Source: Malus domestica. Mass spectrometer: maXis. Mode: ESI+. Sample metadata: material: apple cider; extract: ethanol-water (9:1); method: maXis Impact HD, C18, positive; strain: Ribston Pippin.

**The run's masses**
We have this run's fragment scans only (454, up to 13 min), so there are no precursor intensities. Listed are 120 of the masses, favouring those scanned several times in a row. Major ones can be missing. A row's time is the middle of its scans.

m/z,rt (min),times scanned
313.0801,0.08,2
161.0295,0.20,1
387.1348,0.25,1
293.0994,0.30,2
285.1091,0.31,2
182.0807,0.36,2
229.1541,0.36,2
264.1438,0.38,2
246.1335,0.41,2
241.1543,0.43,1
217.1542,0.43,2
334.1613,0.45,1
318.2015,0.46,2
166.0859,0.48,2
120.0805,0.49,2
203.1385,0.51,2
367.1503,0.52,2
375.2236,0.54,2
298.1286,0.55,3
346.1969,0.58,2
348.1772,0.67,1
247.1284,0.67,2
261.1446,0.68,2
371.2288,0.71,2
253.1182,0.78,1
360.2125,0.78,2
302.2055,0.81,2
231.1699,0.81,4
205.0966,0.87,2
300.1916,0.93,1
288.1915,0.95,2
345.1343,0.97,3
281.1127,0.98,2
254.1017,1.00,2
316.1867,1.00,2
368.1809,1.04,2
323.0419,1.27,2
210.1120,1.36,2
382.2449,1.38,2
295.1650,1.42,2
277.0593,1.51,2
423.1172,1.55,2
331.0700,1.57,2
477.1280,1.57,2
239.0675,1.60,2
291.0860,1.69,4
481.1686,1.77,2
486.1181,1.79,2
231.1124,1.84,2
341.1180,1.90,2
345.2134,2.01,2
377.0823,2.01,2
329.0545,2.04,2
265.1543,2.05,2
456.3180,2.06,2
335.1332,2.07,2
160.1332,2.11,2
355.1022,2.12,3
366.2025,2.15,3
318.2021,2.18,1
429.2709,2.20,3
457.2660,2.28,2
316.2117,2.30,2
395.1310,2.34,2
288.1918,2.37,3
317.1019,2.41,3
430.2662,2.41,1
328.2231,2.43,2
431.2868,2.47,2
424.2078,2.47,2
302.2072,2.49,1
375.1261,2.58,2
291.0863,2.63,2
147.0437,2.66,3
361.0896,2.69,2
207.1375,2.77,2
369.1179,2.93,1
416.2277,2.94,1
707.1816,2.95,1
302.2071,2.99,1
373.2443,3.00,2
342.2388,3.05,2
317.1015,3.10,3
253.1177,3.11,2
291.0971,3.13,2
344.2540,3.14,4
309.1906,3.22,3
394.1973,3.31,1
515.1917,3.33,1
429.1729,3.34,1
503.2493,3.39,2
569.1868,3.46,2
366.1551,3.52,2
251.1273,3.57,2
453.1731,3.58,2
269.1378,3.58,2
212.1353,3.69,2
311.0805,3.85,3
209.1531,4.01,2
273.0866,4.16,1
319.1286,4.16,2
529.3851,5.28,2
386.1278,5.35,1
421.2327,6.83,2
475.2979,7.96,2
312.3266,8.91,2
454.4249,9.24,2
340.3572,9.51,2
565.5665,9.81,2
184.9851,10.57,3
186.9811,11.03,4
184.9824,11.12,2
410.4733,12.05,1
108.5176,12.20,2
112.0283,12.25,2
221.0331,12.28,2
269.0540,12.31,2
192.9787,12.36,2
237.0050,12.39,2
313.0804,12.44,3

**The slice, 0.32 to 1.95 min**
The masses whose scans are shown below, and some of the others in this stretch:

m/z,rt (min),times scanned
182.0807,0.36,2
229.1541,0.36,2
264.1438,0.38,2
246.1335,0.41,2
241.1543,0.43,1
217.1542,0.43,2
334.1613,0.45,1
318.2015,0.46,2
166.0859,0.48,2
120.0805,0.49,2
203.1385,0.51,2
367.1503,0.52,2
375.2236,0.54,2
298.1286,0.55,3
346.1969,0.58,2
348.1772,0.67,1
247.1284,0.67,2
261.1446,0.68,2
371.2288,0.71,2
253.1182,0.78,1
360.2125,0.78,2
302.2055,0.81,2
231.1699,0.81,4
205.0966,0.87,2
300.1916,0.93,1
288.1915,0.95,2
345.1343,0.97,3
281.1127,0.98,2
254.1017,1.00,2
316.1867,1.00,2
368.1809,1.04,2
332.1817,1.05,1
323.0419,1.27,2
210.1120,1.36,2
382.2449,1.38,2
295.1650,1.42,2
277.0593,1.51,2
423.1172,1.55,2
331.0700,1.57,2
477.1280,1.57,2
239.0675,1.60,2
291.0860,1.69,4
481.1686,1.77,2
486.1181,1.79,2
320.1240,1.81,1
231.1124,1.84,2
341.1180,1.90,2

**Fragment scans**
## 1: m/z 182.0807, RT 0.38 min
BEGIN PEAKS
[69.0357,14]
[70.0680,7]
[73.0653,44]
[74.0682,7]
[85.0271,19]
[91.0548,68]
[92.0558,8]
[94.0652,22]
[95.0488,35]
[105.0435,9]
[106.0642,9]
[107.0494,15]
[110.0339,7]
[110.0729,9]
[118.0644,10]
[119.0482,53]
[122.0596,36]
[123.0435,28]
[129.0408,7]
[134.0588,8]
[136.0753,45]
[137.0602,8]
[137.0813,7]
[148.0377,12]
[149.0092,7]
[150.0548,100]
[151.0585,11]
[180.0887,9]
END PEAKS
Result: C9H12NO3+; most likely C9H11NO3 as [M+H]+. No structure assigned. (p = 0.99).
Ranked candidates for C9H11NO3 [M+H]+:
Tyrosine, NC(Cc1ccc(O)cc1)C(=O)O, p=20%
methyl 2-amino-6-hydroxy-3-methylbenzoate, COC(=O)c1c(O)ccc(C)c1N, p=3%
not listed, p=77%
Peak assignments:
73.0653 = C4H9O+ loss of C5H3NO2
91.0548 = C7H7+ loss of C2H5NO3
94.0652 = C6H8N+ loss of C3H4O3
95.0488 = C6H7O+ loss of C3H5NO2
106.0642 = C7H8N+ loss of C2H4O3
107.0494 = C7H7O+ loss of C2H5NO2
118.0644 = C8H8N+ loss of CH2O2 + H2O
119.0482 = C8H7O+ loss of CH5NO2
122.0596 = C7H8NO+ loss of C2H4O2
123.0435 = C7H7O2+ loss of C2H5NO
136.0753 = C8H10NO+ loss of CH2O2
137.0602 = C8H9O2+ loss of CH3NO
150.0548 = C8H8NO2+ loss of CH4O

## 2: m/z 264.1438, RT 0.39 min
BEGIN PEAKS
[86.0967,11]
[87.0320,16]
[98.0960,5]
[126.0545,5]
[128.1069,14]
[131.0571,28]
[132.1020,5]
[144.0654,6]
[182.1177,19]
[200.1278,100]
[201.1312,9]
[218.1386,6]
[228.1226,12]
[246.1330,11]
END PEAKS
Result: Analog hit: a known compound | CC(C)(C)C(N)C(=O)OCC(=O)C(O)C(O)C(O)CO | [M+H]+ | delta -30.0106 | -CH2O. That gives C11H21NO6 ([M+H]+). The link is tentative.
Peak assignments:
86.0967 = C5H12N+ loss of C6H10O6
98.0960 = C6H12N+ loss of C5H10O6
126.0545 = C6H8NO2+
128.1069 = C7H14NO+ loss of C4H8O5
132.1020 = C6H14NO2+ loss of C5H8O4
182.1177 = C10H16NO2+
200.1278 = C10H18NO3+ loss of CH2O2 + H2O
218.1386 = C10H20NO4+ loss of CH2O2
228.1226 = C11H18NO4+ loss of 2 H2O
246.1330 = C11H20NO5+ loss of H2O

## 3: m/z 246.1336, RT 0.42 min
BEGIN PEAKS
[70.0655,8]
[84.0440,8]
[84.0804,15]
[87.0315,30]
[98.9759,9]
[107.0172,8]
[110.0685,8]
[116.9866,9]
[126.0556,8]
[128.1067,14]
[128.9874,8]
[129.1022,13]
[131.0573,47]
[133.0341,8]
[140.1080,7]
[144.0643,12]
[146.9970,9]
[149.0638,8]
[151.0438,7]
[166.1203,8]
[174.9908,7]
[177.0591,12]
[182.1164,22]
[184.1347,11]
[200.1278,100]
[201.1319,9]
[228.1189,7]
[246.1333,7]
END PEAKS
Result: Appears at about the same time as scan 2, and the two masses fit one molecule, C11H21NO6, as [M+H]+ there and [M+H-H2O]+ here. So this ion is probably C11H20NO5+.
Peak assignments:
70.0655 = C4H8N+ loss of C7H12O5
84.0440 = C4H6NO+ loss of C7H14O4
84.0804 = C5H10N+ loss of C6H10O5
126.0556 = C6H8NO2+ loss of C5H12O3
128.1067 = C7H14NO+ loss of C4H6O4
182.1164 = C10H16NO2+ loss of CH2O2 + H2O
200.1278 = C10H18NO3+ loss of CH2O2
246.1333 = C11H20NO5+ (precursor)

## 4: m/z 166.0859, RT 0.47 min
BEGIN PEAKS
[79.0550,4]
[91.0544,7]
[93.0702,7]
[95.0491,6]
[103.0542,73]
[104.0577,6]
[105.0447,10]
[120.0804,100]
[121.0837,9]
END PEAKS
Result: Level 2: Phenylalanine | C9H11NO2 | [M+H]+ | NC(Cc1ccccc1)C(=O)O.
Peak assignments:
79.0550 = C6H7+ from *c1ccccc1
91.0544 = C7H7+ benzyl/tropylium
93.0702 = C7H9+ from *Cc1ccccc1
95.0491 = C6H7O+ loss of C3H5NO
103.0542 = C8H7+ loss of CH5NO2
120.0804 = C8H10N+ phenylalanine immonium

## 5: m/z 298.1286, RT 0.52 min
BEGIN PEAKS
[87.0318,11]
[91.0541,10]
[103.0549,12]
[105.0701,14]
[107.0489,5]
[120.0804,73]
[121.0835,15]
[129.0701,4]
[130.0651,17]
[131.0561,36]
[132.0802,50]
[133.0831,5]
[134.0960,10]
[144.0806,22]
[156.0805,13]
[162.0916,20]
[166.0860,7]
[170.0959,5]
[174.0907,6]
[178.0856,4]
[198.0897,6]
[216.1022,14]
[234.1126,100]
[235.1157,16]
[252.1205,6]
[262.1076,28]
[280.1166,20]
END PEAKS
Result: C14H20NO6+; most likely C14H19NO6 as [M+H]+. No structure assigned. (p = 0.99). Likely class: Carboxylic acids and derivatives.
Ranked candidates for C14H19NO6 [M+H]+:
O=C(O)C(Cc1ccccc1)NCC1(O)OCC(O)C1O, p=28%
O=CC(NC(Cc1ccccc1)C(=O)O)C(O)C(O)CO (in silico), p=5%
O=C(O)C(Cc1ccccc1)N=CC(O)C(O)C(O)CO (in silico), p=3%
not listed, p=64%
Peak assignments:
91.0541 = C7H7+
103.0549 = C8H7+ loss of C6H13NO6
105.0701 = C8H9+ loss of C6H11NO6
107.0489 = C7H7O+ loss of C7H13NO5
120.0804 = C8H10N+ loss of C6H10O6
129.0701 = C10H9+ loss of C4H11NO6
130.0651 = C9H8N+ loss of C5H12O6
132.0802 = C9H10N+ loss of C5H10O6
134.0960 = C9H12N+ loss of C5H8O6
144.0806 = C10H10N+ loss of C4H10O6
156.0805 = C11H10N+
162.0916 = C10H12NO+ loss of C4H8O5
166.0860 = C9H12NO2+ loss of C5H8O4
170.0959 = C12H12N+
174.0907 = C11H12NO+ loss of C3H8O5
178.0856 = C10H12NO2+ loss of C4H8O4
216.1022 = C13H14NO2+
234.1126 = C13H16NO3+ loss of CH2O2 + H2O
262.1076 = C14H16NO4+ loss of 2 H2O
280.1166 = C14H18NO5+ loss of H2O

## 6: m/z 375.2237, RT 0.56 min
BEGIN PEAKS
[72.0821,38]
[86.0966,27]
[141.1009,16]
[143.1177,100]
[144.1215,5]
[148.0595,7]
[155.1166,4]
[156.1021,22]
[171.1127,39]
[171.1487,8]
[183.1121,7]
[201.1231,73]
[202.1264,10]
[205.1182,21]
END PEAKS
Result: C16H31N4O6+; most likely C16H30N4O6 as [M+H]+. No structure assigned. (p = 0.92). Likely class: Polypeptides.
Peak assignments:
86.0966 = C5H12N+
143.1177 = C7H15N2O+
148.0595 = C5H10NO4+
156.1021 = C8H14NO2+
171.1127 = C8H15N2O2+
171.1487 = C9H19N2O+
183.1121 = C9H15N2O2+ loss of C7H16N2O4
201.1231 = C9H17N2O3+ loss of C7H14N2O3
205.1182 = C8H17N2O4+ loss of C8H14N2O2

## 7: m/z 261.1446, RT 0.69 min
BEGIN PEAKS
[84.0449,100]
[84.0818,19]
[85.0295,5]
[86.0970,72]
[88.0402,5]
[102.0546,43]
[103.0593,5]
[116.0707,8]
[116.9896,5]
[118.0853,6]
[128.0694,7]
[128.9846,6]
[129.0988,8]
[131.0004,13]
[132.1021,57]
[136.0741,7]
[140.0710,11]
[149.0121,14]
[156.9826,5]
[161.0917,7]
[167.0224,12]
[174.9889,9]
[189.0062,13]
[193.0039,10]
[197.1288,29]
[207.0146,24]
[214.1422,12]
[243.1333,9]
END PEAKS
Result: C11H21N2O5+; most likely C11H20N2O5 as [M+H]+. No structure assigned. (p = 0.94).
Ranked candidates for C11H20N2O5 [M+H]+:
Glu-Leu, CC(C)CC(NC(=O)C(N)CCC(=O)O)C(=O)O, p=50%
glutamylisoleucine, CCC(C)C(NC(=O)C(N)CCC(=O)O)C(=O)O, p=4%
not listed, p=46%
Peak assignments:
84.0449 = C4H6NO+ loss of C7H15NO4
86.0970 = C5H12N+ loss of C6H9NO5
102.0546 = C4H8NO2+ loss of C7H13NO3
116.0707 = C5H10NO2+ loss of C6H11NO3
118.0853 = C5H12NO2+ loss of C6H9NO3
132.1021 = C6H14NO2+ loss of C5H7NO3
140.0710 = C7H10NO2+ loss of C4H11NO3
161.0917 = C6H13N2O3+ loss of C5H8O2
197.1288 = C10H17N2O2+ loss of CH2O2 + H2O
243.1333 = C11H19N2O4+ loss of H2O

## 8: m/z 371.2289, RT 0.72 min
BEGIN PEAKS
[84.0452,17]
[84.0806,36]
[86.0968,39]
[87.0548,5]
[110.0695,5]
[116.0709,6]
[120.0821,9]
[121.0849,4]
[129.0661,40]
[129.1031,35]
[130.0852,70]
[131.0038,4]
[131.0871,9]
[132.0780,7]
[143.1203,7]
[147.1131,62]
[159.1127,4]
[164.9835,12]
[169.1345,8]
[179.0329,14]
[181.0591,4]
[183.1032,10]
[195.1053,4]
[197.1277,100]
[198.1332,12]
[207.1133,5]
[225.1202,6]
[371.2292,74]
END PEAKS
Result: Ion formula C17H31N4O5+; adduct and structure open. (p = 1.00).
Ranked candidates:
Pyroglutamylisoleucyllysine, CCC(C)C(NC(=O)C1CCC(=O)N1)C(=O)NC(CCCCN)C(=O)O as [M+H]+, p=21%
PyroGlu-Leu-Lys, CC(C)CC(NC(=O)C1CCC(=O)N1)C(=O)NC(CCCCN)C(=O)O as [M+H]+, p=7%
glutamylisoleucyllysine, CCC(C)C(NC(=O)C(N)CCC(=O)O)C(=O)NC(CCCCN)C(=O)O as [M+H-H2O]+, p=4%
glutamylleucyllysine, CC(C)CC(NC(=O)C(N)CCC(=O)O)C(=O)NC(CCCCN)C(=O)O as [M+H-H2O]+, p=4%
not listed, p=64%
Peak assignments:
84.0452 = C4H6NO+
84.0806 = C5H10N+
86.0968 = C5H12N+
87.0548 = C3H7N2O+
116.0709 = C5H10NO2+
129.0661 = C5H9N2O2+
130.0852 = C6H12NO2+
147.1131 = C6H15N2O2+
159.1127 = C7H15N2O2+
179.0329 = C9H7O4+
197.1277 = C10H17N2O2+ loss of C7H14N2O3
207.1133 = C11H15N2O2+ loss of C6H16N2O3
371.2292 = C17H31N4O5+ (precursor)

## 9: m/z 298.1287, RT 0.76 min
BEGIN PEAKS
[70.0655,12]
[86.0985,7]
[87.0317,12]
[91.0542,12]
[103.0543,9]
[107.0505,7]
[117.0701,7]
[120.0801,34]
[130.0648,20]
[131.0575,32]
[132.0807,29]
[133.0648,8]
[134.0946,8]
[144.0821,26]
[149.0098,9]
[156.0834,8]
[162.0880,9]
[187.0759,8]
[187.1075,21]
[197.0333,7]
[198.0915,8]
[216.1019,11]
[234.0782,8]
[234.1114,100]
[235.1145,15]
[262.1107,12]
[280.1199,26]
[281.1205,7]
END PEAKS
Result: C14H20NO6+; most likely C14H19NO6 as [M+H]+. No structure assigned. (p = 0.95).
Ranked candidates for C14H19NO6 [M+H]+:
O=C(O)C(Cc1ccccc1)NCC1(O)OCC(O)C1O, p=28%
O=CC(NC(Cc1ccccc1)C(=O)O)C(O)C(O)CO (in silico), p=5%
O=C(O)C(Cc1ccccc1)N=CC(O)C(O)C(O)CO (in silico), p=3%
not listed, p=64%
Peak assignments:
70.0655 = C4H8N+
91.0542 = C7H7+
103.0543 = C8H7+ loss of C6H13NO6
117.0701 = C9H9+ loss of C5H11NO6
120.0801 = C8H10N+ loss of C6H10O6
130.0648 = C9H8N+ loss of C5H12O6
132.0807 = C9H10N+ loss of C5H10O6
187.0759 = C12H11O2+
198.0915 = C13H12NO+
216.1019 = C13H14NO2+
234.1114 = C13H16NO3+ loss of CH2O2 + H2O

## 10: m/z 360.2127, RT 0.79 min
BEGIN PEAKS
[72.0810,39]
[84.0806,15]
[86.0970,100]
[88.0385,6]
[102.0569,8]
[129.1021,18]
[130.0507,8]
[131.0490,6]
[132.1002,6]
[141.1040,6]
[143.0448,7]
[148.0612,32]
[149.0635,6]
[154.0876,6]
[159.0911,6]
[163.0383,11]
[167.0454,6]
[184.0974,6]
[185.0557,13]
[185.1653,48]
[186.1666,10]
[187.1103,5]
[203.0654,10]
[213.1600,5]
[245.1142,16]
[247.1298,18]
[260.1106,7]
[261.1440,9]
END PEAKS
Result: C16H30N3O6+; most likely C16H29N3O6 as [M+H]+. No structure assigned. (p = 0.95).
Peak assignments:
72.0810 = C4H10N+
84.0806 = C5H10N+
86.0970 = C5H12N+
88.0385 = C3H6NO2+
129.1021 = C6H13N2O+
130.0507 = C5H8NO3+
131.0490 = C9H7O+
143.0448 = C5H7N2O3+
159.0911 = C10H11N2+
163.0383 = C9H7O3+
167.0454 = C7H7N2O3+
184.0974 = C9H14NO3+ loss of C7H16N2O3
185.0557 = C7H9N2O4+ loss of C9H21NO2
185.1653 = C10H21N2O+ loss of C6H9NO5
203.0654 = C7H11N2O5+ loss of C9H19NO
213.1600 = C11H21N2O2+ loss of C5H9NO4
261.1440 = C11H21N2O5+ loss of C5H9NO

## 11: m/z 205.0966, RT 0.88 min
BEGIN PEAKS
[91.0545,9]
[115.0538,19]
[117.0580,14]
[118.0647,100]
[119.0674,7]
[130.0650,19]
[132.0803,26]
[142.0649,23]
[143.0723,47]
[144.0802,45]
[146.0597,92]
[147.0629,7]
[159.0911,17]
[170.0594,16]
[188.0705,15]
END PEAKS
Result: Tryptophan, C11H12N2O2, [M+H]+, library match (level 2). SMILES NC(Cc1c[nH]c2ccccc12)C(=O)O Isomers are not excluded.
Peak assignments:
91.0545 = C7H7+ loss of C4H6N2O2
115.0538 = C9H7+ loss of C2H6N2O2
117.0580 = C8H7N+•
118.0647 = C8H8N+ from *c1c[nH]c2ccccc12
130.0650 = C9H8N+ indolylmethyl (quinolinium)
132.0803 = C9H10N+ from *Cc1c[nH]c2ccccc12
142.0649 = C10H8N+ loss of CH5NO2
143.0723 = C10H9N+•
144.0802 = C10H10N+ loss of CH3NO2
146.0597 = C9H8NO+ loss of C2H5NO
159.0911 = C10H11N2+ tryptophan immonium
170.0594 = C11H8NO+ loss of H2O + NH3
188.0705 = C11H10NO2+ loss of NH3

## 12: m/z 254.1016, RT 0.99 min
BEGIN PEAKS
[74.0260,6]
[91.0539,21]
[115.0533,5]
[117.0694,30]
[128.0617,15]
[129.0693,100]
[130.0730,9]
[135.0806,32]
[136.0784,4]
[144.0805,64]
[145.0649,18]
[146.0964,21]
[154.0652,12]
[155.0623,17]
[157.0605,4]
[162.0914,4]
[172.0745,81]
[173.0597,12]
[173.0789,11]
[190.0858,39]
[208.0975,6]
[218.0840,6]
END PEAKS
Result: C12H16NO5+; most likely C12H15NO5 as [M+H]+. No structure assigned. (p = 0.99).
Peak assignments:
91.0539 = C7H7+ loss of C5H9NO5
115.0533 = C9H7+ loss of C3H9NO5
117.0694 = C9H9+ loss of C3H7NO5
128.0617 = C10H8+•
129.0693 = C10H9+ loss of C2H7NO5
135.0806 = C9H11O+ loss of C3H5NO4
144.0805 = C10H10N+ loss of C2H6O5
145.0649 = C10H9O+ loss of C2H7NO4
146.0964 = C10H12N+ loss of C2H4O5
154.0652 = C11H8N+
162.0914 = C10H12NO+ loss of C2H4O4
172.0745 = C11H10NO+
173.0597 = C11H9O2+
190.0858 = C11H12NO2+ loss of CH2O2 + H2O
208.0975 = C11H14NO3+ loss of CH2O2

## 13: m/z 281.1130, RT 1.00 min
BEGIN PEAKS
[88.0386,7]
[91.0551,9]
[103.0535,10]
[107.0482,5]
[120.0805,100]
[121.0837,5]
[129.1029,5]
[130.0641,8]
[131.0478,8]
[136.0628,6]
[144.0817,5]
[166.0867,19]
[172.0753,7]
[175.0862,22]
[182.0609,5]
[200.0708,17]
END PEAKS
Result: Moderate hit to Asp-Phe, NC(CC(=O)O)C(O)=NC(Cc1ccccc1)C(=O)O; C13H16N2O5 as [M+H]+. The formula is firmer than the structure.
Peak assignments:
88.0386 = C3H6NO2+ loss of C10H11NO3
103.0535 = C8H7+ loss of C5H10N2O5
107.0482 = C7H7O+ loss of C6H10N2O4
120.0805 = C8H10N+ loss of C5H7NO5
130.0641 = C9H8N+ loss of C4H9NO5
166.0867 = C9H12NO2+ loss of C4H5NO3
172.0753 = C11H10NO+ loss of C2H7NO4
175.0862 = C10H11N2O+ loss of C3H6O4
200.0708 = C12H10NO2+

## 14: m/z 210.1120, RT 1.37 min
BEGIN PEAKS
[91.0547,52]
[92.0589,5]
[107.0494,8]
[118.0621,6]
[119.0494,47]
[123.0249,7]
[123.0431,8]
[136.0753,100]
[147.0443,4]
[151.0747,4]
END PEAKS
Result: [M+H]+ of C11H15NO3: Tyrosine ethyl ester, CCOC(=O)C(N)Cc1ccc(O)cc1. (p = 0.93).
Ranked candidates for C11H15NO3 [M+H]+:
Tyrosine ethyl ester, CCOC(=O)C(N)Cc1ccc(O)cc1, p=93%
not listed, p=7%
Peak assignments:
91.0547 = C7H7+ benzyl/tropylium
107.0494 = C7H7O+ hydroxybenzyl
119.0494 = C8H7O+ loss of C3H9NO2
123.0431 = C7H7O2+ loss of C4H9NO
136.0753 = C8H10NO+ tyrosine immonium
147.0443 = C9H7O2+
151.0747 = C9H11O2+ loss of C2H5NO

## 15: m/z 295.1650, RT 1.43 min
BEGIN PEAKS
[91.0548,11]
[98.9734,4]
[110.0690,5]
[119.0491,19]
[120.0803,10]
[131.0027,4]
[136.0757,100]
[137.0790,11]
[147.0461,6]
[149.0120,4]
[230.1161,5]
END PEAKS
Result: H-Tyr-Leu-OH, CC(C)CC(NC(=O)C(N)Cc1ccc(O)cc1)C(=O)O or a close isomer (C15H22N2O4, [M+H]+). (p = 0.92).
Ranked candidates for C15H22N2O4 [M+H]+:
H-Tyr-Leu-OH, CC(C)CC(NC(=O)C(N)Cc1ccc(O)cc1)C(=O)O, p=20%
H-Tyr-Ile-OH, CCC(C)C(NC(=O)C(N)Cc1ccc(O)cc1)C(=O)O, p=9%
not listed, p=71%
Peak assignments:
91.0548 = C7H7+
119.0491 = C8H7O+ loss of C7H16N2O3
120.0803 = C8H10N+ loss of C7H13NO4
136.0757 = C8H10NO+ loss of C7H13NO3
230.1161 = C14H16NO2+

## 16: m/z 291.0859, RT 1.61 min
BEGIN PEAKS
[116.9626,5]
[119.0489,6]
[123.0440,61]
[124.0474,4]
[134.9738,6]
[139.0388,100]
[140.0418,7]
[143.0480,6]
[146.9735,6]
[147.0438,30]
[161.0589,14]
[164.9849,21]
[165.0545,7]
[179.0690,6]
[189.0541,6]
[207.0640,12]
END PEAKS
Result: Level 2: epicatechin | C15H14O6 | [M+H]+ | Oc1cc(O)c2c(c1)OC(c1ccc(O)c(O)c1)C(O)C2 Could also be 3`,4,4`,5,7-Pentahydroxyflavan (Oc1cc(O)c2c(c1)OC(c1ccc(O)c(O)c1)CC2O).
Peak assignments:
119.0489 = C8H7O+ loss of C7H8O5
123.0440 = C7H7O2+ loss of C8H8O4
139.0388 = C7H7O3+ loss of C8H8O3
143.0480 = C10H7O+ loss of C5H8O5
147.0438 = C9H7O2+ loss of C6H8O4
161.0589 = C10H9O2+ loss of C5H6O4
165.0545 = C9H9O3+ loss of C6H6O3
189.0541 = C11H9O3+ loss of C4H6O3
207.0640 = C11H11O4+ loss of C4H4O2

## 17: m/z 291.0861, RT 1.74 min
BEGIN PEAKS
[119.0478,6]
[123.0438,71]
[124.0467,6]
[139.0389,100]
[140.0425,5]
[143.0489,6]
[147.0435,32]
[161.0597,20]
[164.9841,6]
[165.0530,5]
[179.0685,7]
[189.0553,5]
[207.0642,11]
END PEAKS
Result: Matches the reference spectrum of epicatechin. Formula C15H14O6, ion [M+H]+, structure c1c(O)cc2c(c1O)CC(O)C(c1ccc(O)c(O)c1)O2. The spectrum does not separate it from 3`,4,4`,5,7-Pentahydroxyflavan (Oc1cc(O)c2c(c1)OC(c1ccc(O)c(O)c1)CC2O).
Peak assignments:
123.0438 = C7H7O2+ loss of C8H8O4
139.0389 = C7H7O3+ loss of C8H8O3
143.0489 = C10H7O+ loss of C5H8O5
147.0435 = C9H7O2+ loss of C6H8O4
161.0597 = C10H9O2+ loss of C5H6O4
207.0642 = C11H11O4+ loss of C4H4O2

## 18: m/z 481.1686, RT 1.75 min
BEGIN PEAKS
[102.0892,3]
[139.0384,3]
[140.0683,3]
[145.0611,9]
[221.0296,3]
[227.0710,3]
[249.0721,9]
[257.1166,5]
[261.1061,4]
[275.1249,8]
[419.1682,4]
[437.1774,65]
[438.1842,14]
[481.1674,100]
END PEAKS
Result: C21H30NaO11+; most likely C21H30O11 as [M+Na]+. No structure assigned. (p = 0.91).
Peak assignments:
139.0384 = C7H7O3+
221.0296 = C7H9O8+
227.0710 = C14H11O3+
249.0721 = C11H14NaO5+
257.1166 = C16H17O3+
275.1249 = C14H20NaO4+
419.1682 = C20H28NaO8+ loss of CH2O3
437.1774 = C20H30NaO9+ loss of CO2
481.1674 = C21H30NaO11+ (precursor)

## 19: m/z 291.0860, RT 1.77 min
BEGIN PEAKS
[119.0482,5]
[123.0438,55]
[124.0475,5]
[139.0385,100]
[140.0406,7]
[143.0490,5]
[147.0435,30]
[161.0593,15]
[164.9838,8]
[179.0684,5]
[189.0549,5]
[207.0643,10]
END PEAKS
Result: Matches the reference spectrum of epicatechin. Formula C15H14O6, ion [M+H]+, structure Oc1cc(O)c2c(c1)OC(c1ccc(O)c(O)c1)C(O)C2. Alternative with the same formula: 3`,4,4`,5,7-Pentahydroxyflavan (Oc1cc(O)c2c(c1)OC(c1ccc(O)c(O)c1)CC2O).
Peak assignments:
119.0482 = C8H7O+ loss of C7H8O5
123.0438 = C7H7O2+ loss of C8H8O4
139.0385 = C7H7O3+ loss of C8H8O3
143.0490 = C10H7O+ loss of C5H8O5
147.0435 = C9H7O2+ loss of C6H8O4
161.0593 = C10H9O2+ loss of C5H6O4
189.0549 = C11H9O3+ loss of C4H6O3
207.0643 = C11H11O4+ loss of C4H4O2

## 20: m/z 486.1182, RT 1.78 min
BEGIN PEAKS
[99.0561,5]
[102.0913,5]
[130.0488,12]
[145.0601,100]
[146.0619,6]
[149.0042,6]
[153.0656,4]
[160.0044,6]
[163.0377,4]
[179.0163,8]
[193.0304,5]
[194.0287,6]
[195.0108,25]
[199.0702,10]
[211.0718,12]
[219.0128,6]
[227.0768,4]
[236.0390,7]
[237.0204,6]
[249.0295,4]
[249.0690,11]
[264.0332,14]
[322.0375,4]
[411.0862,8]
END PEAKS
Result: C19H24N3O10S+; most likely C19H23N3O10S as [M+H]+. No structure assigned. (p = 0.95).
Peak assignments:
99.0561 = C4H7N2O+
102.0913 = C5H12NO+
130.0488 = C5H8NO3+
145.0601 = C5H9N2O3+
153.0656 = C7H9N2O2+
179.0163 = C9H7O2S+
194.0287 = C5H8NO7+
195.0108 = C9H7O3S+
199.0702 = C8H11N2O4+
211.0718 = C9H11N2O4+
219.0128 = C7H7O8+
227.0768 = C7H15O8+
236.0390 = C7H10NO8+
249.0690 = C12H13N2O2S+
264.0332 = C12H10NO4S+
322.0375 = C14H12NO6S+ loss of C5H12N2O4
411.0862 = C17H19N2O8S+ loss of C2H5NO2

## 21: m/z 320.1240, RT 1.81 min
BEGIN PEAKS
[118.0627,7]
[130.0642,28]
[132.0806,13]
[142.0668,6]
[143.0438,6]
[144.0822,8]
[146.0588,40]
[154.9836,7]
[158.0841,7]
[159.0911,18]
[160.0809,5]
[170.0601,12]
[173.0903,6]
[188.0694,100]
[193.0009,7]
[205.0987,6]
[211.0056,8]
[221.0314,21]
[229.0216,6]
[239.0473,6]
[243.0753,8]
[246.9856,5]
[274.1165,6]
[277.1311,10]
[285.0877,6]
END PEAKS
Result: Tentatively aspartyltryptophan, NC(CC(=O)O)C(=O)NC(Cc1c[nH]c2ccccc12)C(=O)O or a related isomer (C15H17N3O5, [M+H]+). (p = 0.59).
Peak assignments:
130.0642 = C9H8N+ loss of C6H10N2O5
132.0806 = C9H10N+ loss of C6H8N2O5
159.0911 = C10H11N2+ loss of C5H7NO5
170.0601 = C11H8NO+ loss of C4H10N2O4
188.0694 = C11H10NO2+ loss of C4H8N2O3
221.0314 = C10H7NO5+•
243.0753 = C13H11N2O3+ loss of C2H7NO2
285.0877 = C15H13N2O4+ loss of H2O + NH3

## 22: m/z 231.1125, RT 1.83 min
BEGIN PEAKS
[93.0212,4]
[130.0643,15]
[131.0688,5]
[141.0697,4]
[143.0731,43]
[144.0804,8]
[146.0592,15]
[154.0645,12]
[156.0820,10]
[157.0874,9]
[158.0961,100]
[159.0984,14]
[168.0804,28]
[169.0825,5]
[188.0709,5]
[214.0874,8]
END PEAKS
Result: Putatively Tetrahydroharman-3-carboxylic acid (C13H14N2O2, [M+H]+): CC1NC(C(=O)O)Cc2c1[nH]c1ccccc21.
Peak assignments:
130.0643 = C9H8N+ indolylmethyl (quinolinium)
143.0731 = C10H9N+•
144.0804 = C10H10N+ loss of C3H5NO2
146.0592 = C9H8NO+ loss of C4H7NO
154.0645 = C11H8N+ loss of C2H7NO2
158.0961 = C11H12N+ loss of C2H3NO2
168.0804 = C12H10N+ loss of CH5NO2
188.0709 = C11H10NO2+ loss of C2H5N

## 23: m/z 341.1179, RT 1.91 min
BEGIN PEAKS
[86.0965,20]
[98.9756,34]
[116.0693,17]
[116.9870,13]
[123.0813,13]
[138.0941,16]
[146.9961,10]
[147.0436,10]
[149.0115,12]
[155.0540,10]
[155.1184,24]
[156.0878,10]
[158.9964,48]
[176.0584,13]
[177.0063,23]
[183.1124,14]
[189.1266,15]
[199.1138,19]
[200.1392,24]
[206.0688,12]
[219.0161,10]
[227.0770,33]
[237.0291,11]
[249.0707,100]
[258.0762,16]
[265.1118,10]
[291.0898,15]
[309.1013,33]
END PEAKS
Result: Probably not a sample metabolite as such: calcium adduct ion, CaC17H21N2O3+. (p = 0.57)

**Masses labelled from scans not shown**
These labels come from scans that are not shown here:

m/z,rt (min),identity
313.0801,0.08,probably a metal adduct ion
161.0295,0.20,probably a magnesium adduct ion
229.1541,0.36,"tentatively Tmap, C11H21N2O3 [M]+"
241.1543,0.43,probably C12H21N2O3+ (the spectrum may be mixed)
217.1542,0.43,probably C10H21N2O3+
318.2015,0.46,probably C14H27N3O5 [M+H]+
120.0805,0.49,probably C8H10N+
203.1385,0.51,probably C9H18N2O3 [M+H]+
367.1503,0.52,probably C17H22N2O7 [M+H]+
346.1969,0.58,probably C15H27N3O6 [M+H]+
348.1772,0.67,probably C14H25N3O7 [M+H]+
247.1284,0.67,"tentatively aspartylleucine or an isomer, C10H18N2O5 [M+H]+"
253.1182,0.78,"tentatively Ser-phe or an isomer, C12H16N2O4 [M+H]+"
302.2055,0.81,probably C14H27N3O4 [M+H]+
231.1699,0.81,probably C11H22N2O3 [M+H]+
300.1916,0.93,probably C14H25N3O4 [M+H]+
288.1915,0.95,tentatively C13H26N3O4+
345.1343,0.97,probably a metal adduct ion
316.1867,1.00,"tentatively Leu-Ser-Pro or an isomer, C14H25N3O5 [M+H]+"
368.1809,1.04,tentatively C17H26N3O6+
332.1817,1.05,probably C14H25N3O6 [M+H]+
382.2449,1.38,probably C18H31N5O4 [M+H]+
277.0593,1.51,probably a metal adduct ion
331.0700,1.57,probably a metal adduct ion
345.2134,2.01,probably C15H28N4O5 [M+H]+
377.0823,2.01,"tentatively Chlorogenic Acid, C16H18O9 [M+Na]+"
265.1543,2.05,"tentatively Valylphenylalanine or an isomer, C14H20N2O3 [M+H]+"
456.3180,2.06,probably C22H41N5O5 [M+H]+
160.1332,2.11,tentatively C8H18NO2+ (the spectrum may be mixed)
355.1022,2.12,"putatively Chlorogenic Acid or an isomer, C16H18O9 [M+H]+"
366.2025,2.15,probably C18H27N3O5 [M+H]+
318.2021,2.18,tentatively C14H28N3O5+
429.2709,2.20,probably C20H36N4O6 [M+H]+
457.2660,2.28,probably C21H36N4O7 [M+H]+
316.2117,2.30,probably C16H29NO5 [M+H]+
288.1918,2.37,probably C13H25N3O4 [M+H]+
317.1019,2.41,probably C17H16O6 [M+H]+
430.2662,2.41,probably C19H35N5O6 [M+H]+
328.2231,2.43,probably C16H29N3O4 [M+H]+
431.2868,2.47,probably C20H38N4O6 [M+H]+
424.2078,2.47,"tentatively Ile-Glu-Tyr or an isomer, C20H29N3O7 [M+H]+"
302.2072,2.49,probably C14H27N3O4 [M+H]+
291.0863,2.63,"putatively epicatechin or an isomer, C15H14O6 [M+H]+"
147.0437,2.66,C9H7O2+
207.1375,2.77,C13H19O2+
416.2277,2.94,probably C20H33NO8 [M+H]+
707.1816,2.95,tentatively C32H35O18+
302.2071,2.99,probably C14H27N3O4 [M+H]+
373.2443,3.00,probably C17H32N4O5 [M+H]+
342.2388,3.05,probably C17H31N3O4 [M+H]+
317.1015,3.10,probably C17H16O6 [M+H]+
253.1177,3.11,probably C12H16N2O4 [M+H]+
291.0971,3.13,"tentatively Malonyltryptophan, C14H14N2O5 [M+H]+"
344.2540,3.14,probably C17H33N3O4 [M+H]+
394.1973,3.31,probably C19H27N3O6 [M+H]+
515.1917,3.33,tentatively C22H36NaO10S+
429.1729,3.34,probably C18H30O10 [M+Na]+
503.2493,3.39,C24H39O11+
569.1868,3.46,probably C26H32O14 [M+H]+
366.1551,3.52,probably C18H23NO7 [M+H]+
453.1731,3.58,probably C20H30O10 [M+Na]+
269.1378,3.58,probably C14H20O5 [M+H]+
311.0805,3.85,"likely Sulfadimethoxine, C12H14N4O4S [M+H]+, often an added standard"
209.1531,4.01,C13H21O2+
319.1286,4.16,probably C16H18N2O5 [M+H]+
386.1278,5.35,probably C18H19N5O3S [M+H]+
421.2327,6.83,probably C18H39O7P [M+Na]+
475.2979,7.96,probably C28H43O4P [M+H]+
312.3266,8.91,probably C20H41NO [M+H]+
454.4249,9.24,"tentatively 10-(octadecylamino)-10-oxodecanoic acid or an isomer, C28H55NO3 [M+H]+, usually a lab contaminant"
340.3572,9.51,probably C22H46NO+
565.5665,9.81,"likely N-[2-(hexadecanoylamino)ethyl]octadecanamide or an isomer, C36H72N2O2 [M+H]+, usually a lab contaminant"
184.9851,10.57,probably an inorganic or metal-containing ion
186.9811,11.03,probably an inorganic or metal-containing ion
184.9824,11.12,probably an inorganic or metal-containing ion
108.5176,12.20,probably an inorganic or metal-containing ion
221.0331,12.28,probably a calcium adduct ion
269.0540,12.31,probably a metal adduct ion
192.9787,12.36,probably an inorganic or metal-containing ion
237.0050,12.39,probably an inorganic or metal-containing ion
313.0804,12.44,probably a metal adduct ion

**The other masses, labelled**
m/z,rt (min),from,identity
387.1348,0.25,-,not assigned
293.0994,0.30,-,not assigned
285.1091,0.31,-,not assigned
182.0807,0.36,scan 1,probably C9H11NO3 [M+H]+
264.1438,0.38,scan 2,probably C11H21NO6 [M+H]+
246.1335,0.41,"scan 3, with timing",probably [M+H-H2O]+ of the molecule that gives 264.1438 (C11H21NO6)
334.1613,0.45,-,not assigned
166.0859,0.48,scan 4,"putatively Phenylalanine, C9H11NO2 [M+H]+"
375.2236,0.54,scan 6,probably C16H30N4O6 [M+H]+
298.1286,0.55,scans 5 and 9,probably C14H19NO6 [M+H]+
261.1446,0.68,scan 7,probably C11H20N2O5 [M+H]+
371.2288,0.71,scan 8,C17H31N4O5+
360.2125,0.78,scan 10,probably C16H29N3O6 [M+H]+
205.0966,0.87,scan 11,"putatively Tryptophan, C11H12N2O2 [M+H]+"
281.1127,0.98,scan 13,"tentatively Asp-Phe or an isomer, C13H16N2O5 [M+H]+"
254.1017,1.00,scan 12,probably C12H15NO5 [M+H]+
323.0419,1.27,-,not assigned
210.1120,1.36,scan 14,"Tyrosine ethyl ester, C11H15NO3 [M+H]+"
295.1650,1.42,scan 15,"H-Tyr-Leu-OH or an isomer, C15H22N2O4 [M+H]+"
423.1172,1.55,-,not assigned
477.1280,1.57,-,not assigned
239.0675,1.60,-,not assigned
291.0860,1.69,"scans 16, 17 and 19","putatively epicatechin or an isomer, C15H14O6 [M+H]+"
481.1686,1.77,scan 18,probably C21H30O11 [M+Na]+
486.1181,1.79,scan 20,probably C19H23N3O10S [M+H]+
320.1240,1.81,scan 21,"tentatively aspartyltryptophan or an isomer, C15H17N3O5 [M+H]+"
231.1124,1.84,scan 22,"putatively Tetrahydroharman-3-carboxylic acid, C13H14N2O2 [M+H]+"
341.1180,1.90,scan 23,probably a calcium adduct ion
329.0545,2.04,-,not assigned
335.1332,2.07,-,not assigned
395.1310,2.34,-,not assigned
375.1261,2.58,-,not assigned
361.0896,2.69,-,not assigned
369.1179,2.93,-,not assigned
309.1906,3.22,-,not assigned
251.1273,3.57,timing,probably [M+H-H2O]+ of the molecule that gives 269.1378 (C14H20O5)
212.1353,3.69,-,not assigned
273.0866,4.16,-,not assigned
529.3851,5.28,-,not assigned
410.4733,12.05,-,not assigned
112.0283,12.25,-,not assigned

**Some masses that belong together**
- At 0.38 min, 2 masses probably come from one molecule, C11H21NO6: 264.1438 [M+H]+ and 246.1335 [M+H-H2O]+.
- At 3.58 min, 2 masses probably come from one molecule, C14H20O5: 269.1378 [M+H]+ and 251.1273 [M+H-H2O]+.